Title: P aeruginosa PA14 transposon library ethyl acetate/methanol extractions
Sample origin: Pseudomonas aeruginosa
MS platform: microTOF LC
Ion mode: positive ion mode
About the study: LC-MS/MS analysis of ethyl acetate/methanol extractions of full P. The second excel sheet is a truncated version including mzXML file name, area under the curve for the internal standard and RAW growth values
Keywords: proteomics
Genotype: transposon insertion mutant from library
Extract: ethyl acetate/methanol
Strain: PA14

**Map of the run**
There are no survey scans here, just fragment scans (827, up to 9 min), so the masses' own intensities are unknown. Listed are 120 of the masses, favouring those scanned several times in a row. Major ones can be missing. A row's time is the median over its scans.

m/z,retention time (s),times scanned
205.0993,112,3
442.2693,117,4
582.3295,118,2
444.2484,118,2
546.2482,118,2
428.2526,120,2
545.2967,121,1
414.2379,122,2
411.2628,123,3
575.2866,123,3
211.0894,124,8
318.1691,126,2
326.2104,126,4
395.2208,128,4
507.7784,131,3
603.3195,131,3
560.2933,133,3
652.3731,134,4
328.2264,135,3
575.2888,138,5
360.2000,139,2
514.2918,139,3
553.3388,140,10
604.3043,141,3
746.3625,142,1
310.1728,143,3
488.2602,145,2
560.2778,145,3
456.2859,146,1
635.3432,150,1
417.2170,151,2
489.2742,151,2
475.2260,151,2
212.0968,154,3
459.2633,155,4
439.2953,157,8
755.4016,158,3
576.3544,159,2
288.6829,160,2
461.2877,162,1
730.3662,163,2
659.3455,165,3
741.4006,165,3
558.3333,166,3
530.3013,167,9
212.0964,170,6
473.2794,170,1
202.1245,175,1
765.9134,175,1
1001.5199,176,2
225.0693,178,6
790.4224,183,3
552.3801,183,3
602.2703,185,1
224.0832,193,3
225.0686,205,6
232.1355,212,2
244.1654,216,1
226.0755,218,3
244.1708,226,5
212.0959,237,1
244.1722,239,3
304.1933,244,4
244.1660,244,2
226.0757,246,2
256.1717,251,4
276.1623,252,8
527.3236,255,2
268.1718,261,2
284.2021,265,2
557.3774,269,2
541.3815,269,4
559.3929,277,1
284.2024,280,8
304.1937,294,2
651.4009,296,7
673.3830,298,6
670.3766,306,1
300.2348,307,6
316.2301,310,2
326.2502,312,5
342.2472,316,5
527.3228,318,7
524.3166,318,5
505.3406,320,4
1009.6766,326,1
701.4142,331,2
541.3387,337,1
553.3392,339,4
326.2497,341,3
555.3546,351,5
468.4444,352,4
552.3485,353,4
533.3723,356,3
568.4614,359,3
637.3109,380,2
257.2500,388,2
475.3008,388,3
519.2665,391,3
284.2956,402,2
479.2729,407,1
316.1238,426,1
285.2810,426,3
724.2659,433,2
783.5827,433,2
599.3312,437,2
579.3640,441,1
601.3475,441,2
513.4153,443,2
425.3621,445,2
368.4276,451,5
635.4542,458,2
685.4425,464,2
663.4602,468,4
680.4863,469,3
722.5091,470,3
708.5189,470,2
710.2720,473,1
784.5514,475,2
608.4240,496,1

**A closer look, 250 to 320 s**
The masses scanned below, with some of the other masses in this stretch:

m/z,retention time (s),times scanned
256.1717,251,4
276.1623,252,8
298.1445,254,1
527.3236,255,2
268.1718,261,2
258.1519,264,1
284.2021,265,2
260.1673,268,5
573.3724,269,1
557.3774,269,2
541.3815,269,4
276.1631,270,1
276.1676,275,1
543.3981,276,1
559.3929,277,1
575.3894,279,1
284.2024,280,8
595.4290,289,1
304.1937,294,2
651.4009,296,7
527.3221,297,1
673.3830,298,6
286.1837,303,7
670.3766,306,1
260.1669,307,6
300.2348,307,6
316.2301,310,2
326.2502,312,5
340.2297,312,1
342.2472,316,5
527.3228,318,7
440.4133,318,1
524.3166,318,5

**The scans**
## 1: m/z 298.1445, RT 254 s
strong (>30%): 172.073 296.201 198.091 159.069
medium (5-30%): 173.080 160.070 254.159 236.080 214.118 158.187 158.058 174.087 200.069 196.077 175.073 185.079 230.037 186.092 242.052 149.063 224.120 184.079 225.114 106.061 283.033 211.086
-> C16H21NNaO3+; most likely C16H21NO3 as [M+Na]+. No structure assigned. Another ion of the same compound would help confirm this.
Fragment ions:
214.118 C12H17NNaO+ (loss of C4H4O2)
196.077 C13H10NO+
186.092 C12H12NO+
175.073 C9H12NaO2+
174.087 C9H13NNaO+
172.073 C9H11NNaO+

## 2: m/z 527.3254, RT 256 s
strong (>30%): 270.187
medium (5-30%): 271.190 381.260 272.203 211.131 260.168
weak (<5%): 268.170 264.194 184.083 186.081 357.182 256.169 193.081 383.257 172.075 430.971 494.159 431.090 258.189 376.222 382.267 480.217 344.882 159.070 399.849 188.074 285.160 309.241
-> Ion formula probably C26H48NaO9+. Some main peaks are unassigned, so the spectrum may be mixed.

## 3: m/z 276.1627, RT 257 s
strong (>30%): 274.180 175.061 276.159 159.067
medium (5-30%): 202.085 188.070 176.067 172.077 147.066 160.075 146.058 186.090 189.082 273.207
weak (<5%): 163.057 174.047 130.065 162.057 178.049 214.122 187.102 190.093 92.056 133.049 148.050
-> Appears at about the same time as scan 1, and the two masses fit one molecule, C16H21NO3, as [M+Na]+ there and [M+H]+ here. That would make the ion C16H22NO3+.
Chance of each structure:
2-heptyl-1,3-dihydroxyquinolin-4-one, CCCCCCCc1c(O)c(=O)c2ccccc2n1O as [M+H]+, p=11%
1-hydroxy-2-(7-hydroxyheptyl)quinolin-1-ium-4-ol, OCCCCCCCc1cc(O)c2ccccc2[n+]1O as [M+H]+, p=9%
3-hydroxy-2-(7-hydroxyheptyl)-1H-quinolin-4-one, OCCCCCCCc1nc2ccccc2c(O)c1O as [M+H]+ (in silico), p=9%
other, p=71%
Fragment ions:
276.159 precursor
202.085 C12H12NO2+ (loss of C4H10O)
188.070 C11H10NO2+ (loss of C5H12O)
186.090 C12H12NO+ (loss of C4H10O2)
172.077 C11H10NO+
160.075 C10H10NO+

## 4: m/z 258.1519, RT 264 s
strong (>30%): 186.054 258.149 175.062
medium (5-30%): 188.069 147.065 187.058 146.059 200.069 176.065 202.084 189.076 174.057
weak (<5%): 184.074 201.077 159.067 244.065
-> Reads as calcium adduct ion (CaC13H25NNa+).

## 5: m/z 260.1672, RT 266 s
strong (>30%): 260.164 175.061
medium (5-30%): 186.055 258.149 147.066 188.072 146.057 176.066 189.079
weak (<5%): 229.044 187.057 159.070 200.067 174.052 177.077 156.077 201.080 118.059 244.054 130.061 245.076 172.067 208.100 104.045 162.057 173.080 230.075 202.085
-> Tentatively 2-heptyl-3-hydroxy-4(1H)-Quinolone, CCCCCCCc1nc2ccccc2c(O)c1O (C16H21NO2, [M+H]+).

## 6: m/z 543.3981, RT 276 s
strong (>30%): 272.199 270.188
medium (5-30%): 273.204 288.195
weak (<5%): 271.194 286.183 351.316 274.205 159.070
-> Ion formula probably C36H51N2O2+.
Fragment ions:
288.195 C18H26NO2+
286.183 C18H24NO2+
272.199 C18H26NO+

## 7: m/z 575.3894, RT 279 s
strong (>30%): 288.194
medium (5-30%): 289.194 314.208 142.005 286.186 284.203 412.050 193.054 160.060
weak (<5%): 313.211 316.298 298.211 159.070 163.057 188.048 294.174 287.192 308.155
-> Ion formula probably C36H51N2O4+. Another ion of the same compound would help confirm this.
Fragment ions:
316.298 C22H38N+
314.208 C20H28NO2+
313.211 C16H29N2O4+
289.194 C22H25+
288.194 C18H26NO2+
284.203 C19H26NO+
160.060 C6H10NO4+

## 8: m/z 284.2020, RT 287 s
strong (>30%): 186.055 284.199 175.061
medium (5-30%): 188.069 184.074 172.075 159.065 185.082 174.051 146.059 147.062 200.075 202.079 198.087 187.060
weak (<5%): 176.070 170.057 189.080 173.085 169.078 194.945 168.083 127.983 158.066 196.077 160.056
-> Ion formula probably C19H26NO+. This scan alone may not settle the call. Some main peaks are unassigned, so the spectrum may be mixed.

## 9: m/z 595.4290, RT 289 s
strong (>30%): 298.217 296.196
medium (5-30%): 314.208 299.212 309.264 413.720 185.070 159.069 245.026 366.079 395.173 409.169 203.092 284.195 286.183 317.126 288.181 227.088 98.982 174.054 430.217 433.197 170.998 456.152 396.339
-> Ion formula probably C40H55N2O2+. This scan alone may not settle the call.
Fragment ions:
317.126 C20H17N2O2+
314.208 C20H28NO2+
299.212 C19H27N2O+
298.217 C20H28NO+
286.183 C18H24NO2+
227.088 C18H11+
185.070 C11H9N2O+
174.054 C10H8NO2+

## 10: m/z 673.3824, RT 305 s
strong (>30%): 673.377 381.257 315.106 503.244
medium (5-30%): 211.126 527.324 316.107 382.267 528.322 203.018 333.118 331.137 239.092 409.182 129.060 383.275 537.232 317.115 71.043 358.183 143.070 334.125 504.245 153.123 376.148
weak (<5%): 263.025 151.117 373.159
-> Tentatively Rha-Rha-C10-C10, CCCCCCCC(CC(=O)O)OC(=O)CC(CCCCCCC)OC1OC(C)C(O)C(O)C1OC1OC(C)C(O)C(O)C1O or a related isomer (C32H58O13, [M+Na]+). Likely class: Fatty Acyls.
Fragment ions:
673.377 precursor
409.182 C19H30NaO8+
381.257 C20H38NaO5+
239.092 C12H15O5+
153.123 C8H18NaO+
143.070 C7H11O3+

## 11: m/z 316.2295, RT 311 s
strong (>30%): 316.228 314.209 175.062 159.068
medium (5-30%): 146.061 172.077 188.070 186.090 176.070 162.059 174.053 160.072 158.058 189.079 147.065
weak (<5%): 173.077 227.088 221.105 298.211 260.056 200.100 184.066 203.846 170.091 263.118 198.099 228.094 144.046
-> Ion formula probably C20H30NO2+. This scan alone may not settle the call.
Fragment ions:
316.228 precursor
188.070 C11H10NO2+
186.090 C12H12NO+
176.070 C10H10NO2+
172.077 C11H10NO+
158.058 C10H8NO+
146.061 C9H8NO+

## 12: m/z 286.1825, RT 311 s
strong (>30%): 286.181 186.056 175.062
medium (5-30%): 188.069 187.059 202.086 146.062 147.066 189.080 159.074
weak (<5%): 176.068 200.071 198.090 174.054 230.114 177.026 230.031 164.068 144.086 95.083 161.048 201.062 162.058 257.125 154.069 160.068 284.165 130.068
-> Reads as calcium adduct ion (CaC15H29NNa+).

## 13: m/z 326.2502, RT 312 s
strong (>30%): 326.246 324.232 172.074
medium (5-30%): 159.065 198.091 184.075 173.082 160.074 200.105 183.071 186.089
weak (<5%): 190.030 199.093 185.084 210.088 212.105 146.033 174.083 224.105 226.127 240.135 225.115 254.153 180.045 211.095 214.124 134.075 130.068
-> C22H32NO+; most likely C22H31NO as [M+H]+. No structure assigned.
Fragment ions:
326.246 precursor
212.105 C14H14NO+
200.105 C13H14NO+
198.091 C13H12NO+
186.089 C12H12NO+
184.075 C12H10NO+
172.074 C11H10NO+
160.074 C10H10NO+

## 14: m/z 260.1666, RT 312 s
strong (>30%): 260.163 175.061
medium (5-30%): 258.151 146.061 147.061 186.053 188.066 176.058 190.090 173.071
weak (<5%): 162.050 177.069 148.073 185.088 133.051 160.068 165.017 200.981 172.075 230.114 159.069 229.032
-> C16H22NO2+; most likely C16H21NO2 as [M+H]+. No structure assigned.
Chance of each structure for C16H21NO2 [M+H]+:
2-heptyl-3-hydroxy-4(1H)-Quinolone, CCCCCCCc1nc2ccccc2c(O)c1O, p=44%
other, p=56%
Fragment ions:
260.163 precursor
172.075 C11H10NO+ (loss of C5H12O)
146.061 C9H8NO+

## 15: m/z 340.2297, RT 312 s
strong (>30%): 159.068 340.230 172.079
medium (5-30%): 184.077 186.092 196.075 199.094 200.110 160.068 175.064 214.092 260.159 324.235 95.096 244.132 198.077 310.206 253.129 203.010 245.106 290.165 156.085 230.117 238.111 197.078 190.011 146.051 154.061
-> Ion formula probably C22H30NO2+. This scan alone may not settle the call.

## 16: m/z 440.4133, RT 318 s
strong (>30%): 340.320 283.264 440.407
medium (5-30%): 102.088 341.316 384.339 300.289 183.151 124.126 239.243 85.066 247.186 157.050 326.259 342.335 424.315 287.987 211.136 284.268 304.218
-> C27H54NO3+; most likely C27H53NO3 as [M+H]+. No structure assigned. Likely class: Fatty Acyls. This scan alone may not settle the call.
Chance of each structure for C27H53NO3 [M+H]+:
CCCCCCCCCCCCCCCC(=O)OCCN1C(C)(C)CC(O)CC1(C)C (in silico), p=17%
other, p=83%
Fragment ions:
440.407 precursor
342.335 C21H44NO2+ (loss of C6H10O)
341.316 C25H41+
340.320 C21H42NO2+
300.289 C18H38NO2+
283.264 C18H35O2+
85.066 C5H9O+

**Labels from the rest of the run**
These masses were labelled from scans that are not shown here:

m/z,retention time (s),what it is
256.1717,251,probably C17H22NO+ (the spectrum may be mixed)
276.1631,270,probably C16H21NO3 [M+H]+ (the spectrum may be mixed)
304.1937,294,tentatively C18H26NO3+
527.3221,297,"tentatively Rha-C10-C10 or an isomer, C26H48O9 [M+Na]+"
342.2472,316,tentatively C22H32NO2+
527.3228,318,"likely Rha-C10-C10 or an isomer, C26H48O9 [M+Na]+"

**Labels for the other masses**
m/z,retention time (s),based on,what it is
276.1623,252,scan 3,probably C16H21NO3 [M+H]+
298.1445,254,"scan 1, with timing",probably [M+Na]+ of the molecule that gives 276.1623 (C16H21NO3)
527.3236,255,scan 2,tentatively C26H48NaO9+ (the spectrum may be mixed)
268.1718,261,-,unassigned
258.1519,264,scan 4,probably a calcium adduct ion
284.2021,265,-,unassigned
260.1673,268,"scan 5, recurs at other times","tentatively 2-heptyl-3-hydroxy-4(1H)-Quinolone, C16H21NO2 [M+H]+ (perhaps background, or a peak's tail)"
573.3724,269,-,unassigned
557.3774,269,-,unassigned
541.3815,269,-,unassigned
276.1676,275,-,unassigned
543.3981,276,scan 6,tentatively C36H51N2O2+
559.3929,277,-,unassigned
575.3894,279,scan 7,tentatively C36H51N2O4+
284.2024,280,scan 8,tentatively C19H26NO+ (the spectrum may be mixed)
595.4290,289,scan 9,tentatively C40H55N2O2+
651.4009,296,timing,probably [M+H]+ of the molecule that gives 673.3830 (tentatively Rha-Rha-C10-C10 or an isomer)
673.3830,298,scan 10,"tentatively Rha-Rha-C10-C10 or an isomer, C32H58O13 [M+Na]+"
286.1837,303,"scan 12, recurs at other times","probably a calcium adduct ion (perhaps background, or a peak's tail)"
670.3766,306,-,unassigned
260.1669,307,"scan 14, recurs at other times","probably C16H21NO2 [M+H]+ (perhaps background, or a peak's tail)"
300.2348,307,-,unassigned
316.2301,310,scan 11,tentatively C20H30NO2+
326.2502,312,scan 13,probably C22H31NO [M+H]+
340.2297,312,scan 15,tentatively C22H30NO2+
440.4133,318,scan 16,probably C27H53NO3 [M+H]+
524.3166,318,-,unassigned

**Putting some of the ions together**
- At 252 s, 2 masses probably come from one molecule, C16H21NO3: 276.1623 [M+H]+ and 298.1445 [M+Na]+.
- At 298 s, 2 masses probably come from one molecule, tentatively Rha-Rha-C10-C10 or an isomer (C32H58O13): 673.3830 [M+Na]+ and 651.4009 [M+H]+.